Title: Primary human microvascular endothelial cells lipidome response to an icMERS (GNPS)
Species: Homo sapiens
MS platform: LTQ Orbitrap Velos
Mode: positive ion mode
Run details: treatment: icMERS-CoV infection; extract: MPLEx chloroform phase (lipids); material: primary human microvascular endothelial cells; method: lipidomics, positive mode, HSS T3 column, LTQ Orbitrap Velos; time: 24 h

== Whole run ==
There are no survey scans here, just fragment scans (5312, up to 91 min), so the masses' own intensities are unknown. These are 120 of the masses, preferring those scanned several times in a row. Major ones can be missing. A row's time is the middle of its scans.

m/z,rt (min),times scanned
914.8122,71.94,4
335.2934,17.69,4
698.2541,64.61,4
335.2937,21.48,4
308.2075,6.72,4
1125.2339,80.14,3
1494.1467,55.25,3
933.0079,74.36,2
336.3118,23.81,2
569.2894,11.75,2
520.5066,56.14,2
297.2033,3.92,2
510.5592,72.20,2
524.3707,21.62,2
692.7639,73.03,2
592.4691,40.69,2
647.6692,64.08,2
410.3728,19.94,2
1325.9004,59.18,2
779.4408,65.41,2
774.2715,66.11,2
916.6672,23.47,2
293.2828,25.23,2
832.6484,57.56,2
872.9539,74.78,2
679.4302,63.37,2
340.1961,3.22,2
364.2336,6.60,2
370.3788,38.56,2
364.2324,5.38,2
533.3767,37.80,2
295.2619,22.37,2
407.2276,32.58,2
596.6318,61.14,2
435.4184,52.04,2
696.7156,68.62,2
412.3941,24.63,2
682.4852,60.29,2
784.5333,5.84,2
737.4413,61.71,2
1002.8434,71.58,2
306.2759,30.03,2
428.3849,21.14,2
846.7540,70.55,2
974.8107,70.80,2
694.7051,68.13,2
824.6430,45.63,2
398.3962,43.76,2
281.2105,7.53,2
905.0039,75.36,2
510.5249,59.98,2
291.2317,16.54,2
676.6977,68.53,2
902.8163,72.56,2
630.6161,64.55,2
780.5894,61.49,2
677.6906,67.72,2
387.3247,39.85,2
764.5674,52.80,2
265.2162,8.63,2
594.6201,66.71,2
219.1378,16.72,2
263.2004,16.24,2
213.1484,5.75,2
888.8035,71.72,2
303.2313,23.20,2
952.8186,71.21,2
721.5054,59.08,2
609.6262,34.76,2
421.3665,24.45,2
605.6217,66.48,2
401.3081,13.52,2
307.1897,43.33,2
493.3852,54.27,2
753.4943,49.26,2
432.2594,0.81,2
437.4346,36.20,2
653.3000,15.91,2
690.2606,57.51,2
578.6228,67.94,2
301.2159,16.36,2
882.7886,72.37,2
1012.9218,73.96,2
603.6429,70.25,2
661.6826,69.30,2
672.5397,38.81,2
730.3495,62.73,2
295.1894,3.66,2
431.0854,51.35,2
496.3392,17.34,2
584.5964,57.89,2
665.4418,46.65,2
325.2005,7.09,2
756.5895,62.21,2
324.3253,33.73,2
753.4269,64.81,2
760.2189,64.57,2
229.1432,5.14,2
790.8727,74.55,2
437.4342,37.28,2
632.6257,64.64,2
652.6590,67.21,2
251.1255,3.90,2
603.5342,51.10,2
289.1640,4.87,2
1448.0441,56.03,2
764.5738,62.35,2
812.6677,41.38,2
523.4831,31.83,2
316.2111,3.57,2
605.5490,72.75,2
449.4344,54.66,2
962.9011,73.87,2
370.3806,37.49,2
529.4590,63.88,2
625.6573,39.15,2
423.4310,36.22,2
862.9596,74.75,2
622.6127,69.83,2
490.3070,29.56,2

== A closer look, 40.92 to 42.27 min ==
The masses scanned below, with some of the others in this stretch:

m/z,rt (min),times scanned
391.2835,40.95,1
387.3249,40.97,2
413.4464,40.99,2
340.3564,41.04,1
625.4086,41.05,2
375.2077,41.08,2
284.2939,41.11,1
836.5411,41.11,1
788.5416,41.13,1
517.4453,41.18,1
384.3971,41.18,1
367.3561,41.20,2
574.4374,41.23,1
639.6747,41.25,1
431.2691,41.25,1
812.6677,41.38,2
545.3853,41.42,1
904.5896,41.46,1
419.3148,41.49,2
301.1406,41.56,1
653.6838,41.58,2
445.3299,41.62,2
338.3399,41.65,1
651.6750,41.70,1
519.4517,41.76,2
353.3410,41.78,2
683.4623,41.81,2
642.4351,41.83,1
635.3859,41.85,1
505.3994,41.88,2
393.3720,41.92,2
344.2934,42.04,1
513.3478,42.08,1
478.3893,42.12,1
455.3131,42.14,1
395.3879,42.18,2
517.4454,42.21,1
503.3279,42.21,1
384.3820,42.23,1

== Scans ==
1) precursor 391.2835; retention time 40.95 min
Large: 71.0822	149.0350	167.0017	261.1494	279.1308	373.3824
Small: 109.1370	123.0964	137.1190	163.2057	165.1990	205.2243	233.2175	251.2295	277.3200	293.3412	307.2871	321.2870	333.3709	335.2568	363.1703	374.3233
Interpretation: Ion formula probably C24H39O4+. Some main peaks are unassigned, so the spectrum may be mixed.

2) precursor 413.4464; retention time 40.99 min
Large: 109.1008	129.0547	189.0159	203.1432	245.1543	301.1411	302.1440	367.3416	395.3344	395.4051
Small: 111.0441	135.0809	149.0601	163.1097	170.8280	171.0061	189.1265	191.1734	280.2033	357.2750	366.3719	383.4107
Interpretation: Low-mass fragments fit 135.0809 C9H11O+, 129.0547 C6H9O3+, 111.0441 C6H7O2+, 109.1008 C8H13+. No confident formula. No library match.

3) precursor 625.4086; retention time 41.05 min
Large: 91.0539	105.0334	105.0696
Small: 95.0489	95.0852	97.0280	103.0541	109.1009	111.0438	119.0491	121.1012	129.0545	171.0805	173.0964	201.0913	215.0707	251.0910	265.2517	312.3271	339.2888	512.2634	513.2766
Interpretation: Ion formula probably C38H57O7+. This ion alone may not settle the call. Confidence 0.57.
Peak assignments: 91.0539: C7H7+ | 105.0334: C7H5O+ | 105.0696: C8H9+ | 111.0438: C6H7O2+ | 171.0805: C12H11O+ | 339.2888: C21H39O3+

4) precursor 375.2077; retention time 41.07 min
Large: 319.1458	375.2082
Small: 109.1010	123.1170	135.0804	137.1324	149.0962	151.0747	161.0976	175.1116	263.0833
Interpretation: Mass differences fit C4H8 to 319.1458. Ranked ion formulas (unconfirmed): C22H32O3P+, score 0.29; C23H32ClO2+, score 0.14. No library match.

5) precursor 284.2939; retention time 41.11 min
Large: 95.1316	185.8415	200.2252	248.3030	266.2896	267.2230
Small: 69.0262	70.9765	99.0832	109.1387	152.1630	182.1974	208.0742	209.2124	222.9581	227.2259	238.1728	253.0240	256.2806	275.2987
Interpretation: Ion formula probably C18H38NO+.

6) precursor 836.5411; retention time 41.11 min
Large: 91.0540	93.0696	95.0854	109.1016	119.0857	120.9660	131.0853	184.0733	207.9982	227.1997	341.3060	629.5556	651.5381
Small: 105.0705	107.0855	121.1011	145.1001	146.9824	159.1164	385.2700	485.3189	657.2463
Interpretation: Likely the lipid PS 40:6 (C46H78NO10P, [M+H]+). Confidence 0.89.
Peak assignments: 91.0540: C7H7+ | 93.0696: C7H9+ | 95.0854: C7H11+ | 105.0705: C8H9+ | 107.0855: C8H11+ | 109.1016: C8H13+ | 119.0857: C9H11+ | 121.1011: C9H13+ | 131.0853: C10H11+ | 159.1164: C12H15+ | 184.0733: C5H15NO4P+ | 227.1997: C14H27O2+ | 341.3060: C21H41O3+ | 385.2700: C18H42O6P+ | 485.3189: C30H46O3P+

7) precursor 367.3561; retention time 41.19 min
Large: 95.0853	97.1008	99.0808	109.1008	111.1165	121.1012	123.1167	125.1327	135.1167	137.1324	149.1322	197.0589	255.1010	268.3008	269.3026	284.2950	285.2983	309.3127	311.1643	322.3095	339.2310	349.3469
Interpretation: Ion C24H47O2+, likely [M+H]+ of C24H46O2; structure open.

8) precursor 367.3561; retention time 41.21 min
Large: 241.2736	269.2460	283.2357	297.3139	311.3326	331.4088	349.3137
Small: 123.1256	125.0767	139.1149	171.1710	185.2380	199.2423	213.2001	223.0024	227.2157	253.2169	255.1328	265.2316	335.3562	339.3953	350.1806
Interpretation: Ion formula probably C24H47O2+. Some main peaks are unassigned, so the spectrum may be mixed.

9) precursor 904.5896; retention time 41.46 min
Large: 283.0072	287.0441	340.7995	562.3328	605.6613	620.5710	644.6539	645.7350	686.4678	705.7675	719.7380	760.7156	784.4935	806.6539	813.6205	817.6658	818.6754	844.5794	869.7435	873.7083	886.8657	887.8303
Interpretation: Ion formula probably C47H87NO13P+. Some main peaks are unassigned, so the spectrum may be mixed.

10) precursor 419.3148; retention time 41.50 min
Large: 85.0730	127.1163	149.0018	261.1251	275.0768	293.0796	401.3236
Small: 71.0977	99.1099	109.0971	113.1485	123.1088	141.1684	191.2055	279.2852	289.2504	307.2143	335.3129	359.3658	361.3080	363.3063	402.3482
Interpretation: Ion formula probably C26H43O4+. Some main peaks are unassigned, so the spectrum may be mixed.

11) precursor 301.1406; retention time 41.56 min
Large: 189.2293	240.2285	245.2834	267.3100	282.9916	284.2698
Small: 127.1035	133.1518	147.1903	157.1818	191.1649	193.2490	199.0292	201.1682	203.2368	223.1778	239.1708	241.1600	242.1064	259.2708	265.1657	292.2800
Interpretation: Ion formula probably C16H22NaO4+. This scan alone may not settle the call. Some main peaks are unassigned, so the spectrum may be mixed.

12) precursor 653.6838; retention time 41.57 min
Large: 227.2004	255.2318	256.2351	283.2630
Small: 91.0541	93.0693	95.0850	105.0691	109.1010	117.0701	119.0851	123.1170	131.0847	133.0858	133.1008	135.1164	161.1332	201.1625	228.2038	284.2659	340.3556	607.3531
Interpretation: Low-mass fragments fit 133.0858 C6H13O3+, 123.1170 C9H15+, 119.0851 C9H11+, 109.1010 C8H13+, 105.0691 C8H9+, 95.0850 C7H11+, 91.0541 C7H7+. No confident formula. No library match.

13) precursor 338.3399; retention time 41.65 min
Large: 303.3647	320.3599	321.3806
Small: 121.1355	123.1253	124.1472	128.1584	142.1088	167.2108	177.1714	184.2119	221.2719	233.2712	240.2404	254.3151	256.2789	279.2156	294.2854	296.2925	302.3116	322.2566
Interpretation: Ion formula probably C22H44NO+. This scan alone may not settle the call. Some main peaks are unassigned, so the spectrum may be mixed.

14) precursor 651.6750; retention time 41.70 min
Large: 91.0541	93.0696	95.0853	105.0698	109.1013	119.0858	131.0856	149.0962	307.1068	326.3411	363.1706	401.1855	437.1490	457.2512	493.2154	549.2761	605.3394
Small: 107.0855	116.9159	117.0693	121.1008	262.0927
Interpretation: Low-mass fragments fit 149.0962 C10H13O+, 131.0856 C10H11+, 121.1008 C9H13+, 119.0858 C9H11+, 117.0693 C9H9+, 109.1013 C8H13+, 107.0855 C8H11+, 105.0698 C8H9+, 95.0853 C7H11+, 93.0696 C7H9+, 91.0541 C7H7+. Often a marker: 91.0541 (benzyl or tropylium); isomers are possible. No confident formula. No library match.

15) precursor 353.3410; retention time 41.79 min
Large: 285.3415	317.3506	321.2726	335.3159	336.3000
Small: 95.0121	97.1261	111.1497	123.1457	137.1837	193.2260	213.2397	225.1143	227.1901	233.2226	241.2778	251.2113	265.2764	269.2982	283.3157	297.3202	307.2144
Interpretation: Composition C23H45O2+; not identified further. This scan alone may not settle the call. Some main peaks are unassigned, so the spectrum may be mixed.

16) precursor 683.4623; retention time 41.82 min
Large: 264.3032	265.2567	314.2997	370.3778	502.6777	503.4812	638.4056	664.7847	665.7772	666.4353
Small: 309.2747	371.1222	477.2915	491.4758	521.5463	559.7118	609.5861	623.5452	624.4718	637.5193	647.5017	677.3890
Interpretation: Composition C40H63N2O7+; not identified further. This ion alone may not settle the call.

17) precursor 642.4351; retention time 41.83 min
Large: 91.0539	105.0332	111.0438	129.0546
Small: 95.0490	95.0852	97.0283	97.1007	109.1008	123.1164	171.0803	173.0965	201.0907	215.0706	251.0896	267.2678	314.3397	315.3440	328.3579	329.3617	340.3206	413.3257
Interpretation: Ion C38H60NO7+, likely [M+NH4]+ of C38H56O7; structure open. Confidence 0.96.
Candidates for C38H56O7 [M+NH4]+, with the chance of each: CCCCCCCCCCCCCCCCCC(=O)OCC(O)C1OC(c2ccccc2)OC2COC(c3ccccc3)OC21 (12%) | CC(C)CCCCCCCCCCCCCCC(=O)OCC(O)C1OC(c2ccccc2)OC2COC(c3ccccc3)OC21 (4%) | other (84%)
Peak assignments: 91.0539: C7H7+ | 105.0332: C7H5O+ | 111.0438: C6H7O2+ | 129.0546: C6H9O3+ | 267.2678: C18H35O+ | 328.3579: C21H46NO+ | 340.3206: C21H42NO2+ | 413.3257: C24H45O5+

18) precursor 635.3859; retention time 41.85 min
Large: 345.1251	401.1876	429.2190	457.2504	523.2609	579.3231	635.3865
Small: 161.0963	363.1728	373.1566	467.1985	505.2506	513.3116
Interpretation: Mass differences fit C4H8 to 579.3231. Ranked ion formulas (unconfirmed): C39H56O5P+, score 0.19. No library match.

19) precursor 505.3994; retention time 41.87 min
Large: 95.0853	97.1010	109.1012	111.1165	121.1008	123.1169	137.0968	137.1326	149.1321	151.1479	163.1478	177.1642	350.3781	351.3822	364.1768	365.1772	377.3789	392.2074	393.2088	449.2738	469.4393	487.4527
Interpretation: Ion formula probably C30H53N2O4+. This scan alone may not settle the call. Confidence 0.72.
Peak assignments: 95.0853: C7H11+ | 97.1010: C7H13+ | 109.1012: C8H13+ | 111.1165: C8H15+ | 121.1008: C9H13+ | 123.1169: C9H15+ | 137.0968: C9H13O+ | 137.1326: C10H17+ | 149.1321: C11H17+ | 151.1479: C11H19+ | 163.1478: C12H19+ | 177.1642: C13H21+ | 350.3781: C24H48N+ | 377.3789: C26H49O+

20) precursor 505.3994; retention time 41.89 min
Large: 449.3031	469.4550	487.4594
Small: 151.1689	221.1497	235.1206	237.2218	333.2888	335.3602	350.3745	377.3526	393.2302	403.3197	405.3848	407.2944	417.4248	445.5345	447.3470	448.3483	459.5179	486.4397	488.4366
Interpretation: Ion formula probably C30H53N2O4+. This scan alone may not settle the call. Some main peaks are unassigned, so the spectrum may be mixed.

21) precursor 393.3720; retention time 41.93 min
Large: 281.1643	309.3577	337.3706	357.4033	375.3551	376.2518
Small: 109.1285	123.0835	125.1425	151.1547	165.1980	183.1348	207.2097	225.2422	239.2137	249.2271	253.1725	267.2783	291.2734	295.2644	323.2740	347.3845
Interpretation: Ion formula probably C26H49O2+. Some main peaks are unassigned, so the spectrum may be mixed.

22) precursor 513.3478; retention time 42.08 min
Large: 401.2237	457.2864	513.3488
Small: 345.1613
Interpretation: Ion formula probably C32H50O3P+. Confidence 0.72.
Candidates for C32H49O3P [M+H]+, with the chance of each: CC(C)COp1oc2c(C(C)(C)C)cc(C(C)(C)C)cc2c2cc(C(C)(C)C)cc(C(C)(C)C)c2o1 (12%) | CCCCOp1oc2c(C(C)(C)C)cc(C(C)(C)C)cc2c2cc(C(C)(C)C)cc(C(C)(C)C)c2o1 (in silico) (8%) | CC(C)COp1oc2c(CC(C)C)cc(CC(C)C)cc2c2cc(CC(C)C)cc(CC(C)C)c2o1 (4%) | other (76%)
Peak assignments: 401.2237: C24H34O3P+ | 457.2864: C28H42O3P+ | 513.3488: precursor

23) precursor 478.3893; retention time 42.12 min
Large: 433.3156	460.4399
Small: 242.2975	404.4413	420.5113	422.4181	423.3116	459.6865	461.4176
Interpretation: Ion formula probably C29H52NO4+. This scan alone may not settle the call.

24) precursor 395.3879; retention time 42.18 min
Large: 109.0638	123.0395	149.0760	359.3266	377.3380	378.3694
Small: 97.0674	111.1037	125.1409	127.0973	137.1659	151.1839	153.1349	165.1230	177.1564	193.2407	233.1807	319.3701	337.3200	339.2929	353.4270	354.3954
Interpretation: Composition C26H51O2+; not identified further. This scan alone may not settle the call. Some main peaks are unassigned, so the spectrum may be mixed.

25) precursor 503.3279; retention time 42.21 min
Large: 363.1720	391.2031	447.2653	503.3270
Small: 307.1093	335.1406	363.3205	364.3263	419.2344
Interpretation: Ion C30H48O4P+, likely [M+H]+ of C30H47O4P; structure open. Confidence 0.95.
Peak assignments: 307.1093: C16H20O4P+ | 335.1406: C18H24O4P+ | 363.1720: C20H28O4P+ | 391.2031: C22H32O4P+ | 419.2344: C24H36O4P+ | 447.2653: C26H40O4P+ | 503.3270: precursor

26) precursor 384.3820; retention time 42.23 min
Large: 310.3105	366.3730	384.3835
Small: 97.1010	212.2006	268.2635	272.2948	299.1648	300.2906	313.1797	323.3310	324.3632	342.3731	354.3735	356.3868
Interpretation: Tentatively the lipid NAE 22:0 (C24H49NO2, [M+H]+). Confidence 0.51.
Peak assignments: 310.3105: C20H40NO+ | 323.3310: C22H43O+ | 324.3632: C22H46N+ | 366.3730: C24H48NO+ | 384.3835: precursor

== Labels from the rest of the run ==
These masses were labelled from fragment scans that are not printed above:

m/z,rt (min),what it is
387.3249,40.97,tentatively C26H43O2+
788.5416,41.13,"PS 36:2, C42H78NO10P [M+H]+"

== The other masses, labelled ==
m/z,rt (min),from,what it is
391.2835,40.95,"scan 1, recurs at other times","tentatively C24H39O4+ (the spectrum may be mixed) (perhaps background, or a peak's tail)"
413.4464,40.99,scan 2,unknown
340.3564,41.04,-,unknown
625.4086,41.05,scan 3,tentatively C38H57O7+
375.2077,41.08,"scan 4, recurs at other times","unknown (perhaps background, or a peak's tail)"
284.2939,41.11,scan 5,tentatively C18H38NO+
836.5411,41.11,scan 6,"likely PS 40:6, C46H78NO10P [M+H]+"
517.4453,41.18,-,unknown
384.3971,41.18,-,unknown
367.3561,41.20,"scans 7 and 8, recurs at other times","probably C24H46O2 [M+H]+ (perhaps background, or a peak's tail)"
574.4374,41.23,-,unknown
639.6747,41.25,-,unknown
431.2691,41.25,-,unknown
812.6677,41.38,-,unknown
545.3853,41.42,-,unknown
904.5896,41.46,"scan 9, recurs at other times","tentatively C47H87NO13P+ (the spectrum may be mixed) (perhaps background, or a peak's tail)"
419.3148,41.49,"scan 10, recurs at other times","tentatively C26H43O4+ (the spectrum may be mixed) (perhaps background, or a peak's tail)"
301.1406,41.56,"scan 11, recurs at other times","tentatively C16H22NaO4+ (the spectrum may be mixed) (perhaps background, or a peak's tail)"
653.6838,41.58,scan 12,unknown
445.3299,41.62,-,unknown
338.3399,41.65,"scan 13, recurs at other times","tentatively C22H44NO+ (the spectrum may be mixed) (perhaps background, or a peak's tail)"
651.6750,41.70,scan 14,unknown
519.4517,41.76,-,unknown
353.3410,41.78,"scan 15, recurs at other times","probably C23H45O2+ (the spectrum may be mixed) (perhaps background, or a peak's tail)"
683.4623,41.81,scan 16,probably C40H63N2O7+
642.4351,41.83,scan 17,probably C38H56O7 [M+NH4]+
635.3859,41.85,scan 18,unknown
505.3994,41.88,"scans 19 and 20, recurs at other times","tentatively C30H53N2O4+ (perhaps background, or a peak's tail)"
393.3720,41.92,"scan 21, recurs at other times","tentatively C26H49O2+ (the spectrum may be mixed) (perhaps background, or a peak's tail)"
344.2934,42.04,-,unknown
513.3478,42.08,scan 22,tentatively C32H50O3P+
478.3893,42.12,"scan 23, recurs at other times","tentatively C29H52NO4+ (perhaps background, or a peak's tail)"
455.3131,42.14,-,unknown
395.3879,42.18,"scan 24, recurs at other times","probably C26H51O2+ (the spectrum may be mixed) (perhaps background, or a peak's tail)"
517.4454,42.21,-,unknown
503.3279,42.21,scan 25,probably C30H47O4P [M+H]+
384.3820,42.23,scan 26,"tentatively NAE 22:0, C24H49NO2 [M+H]+"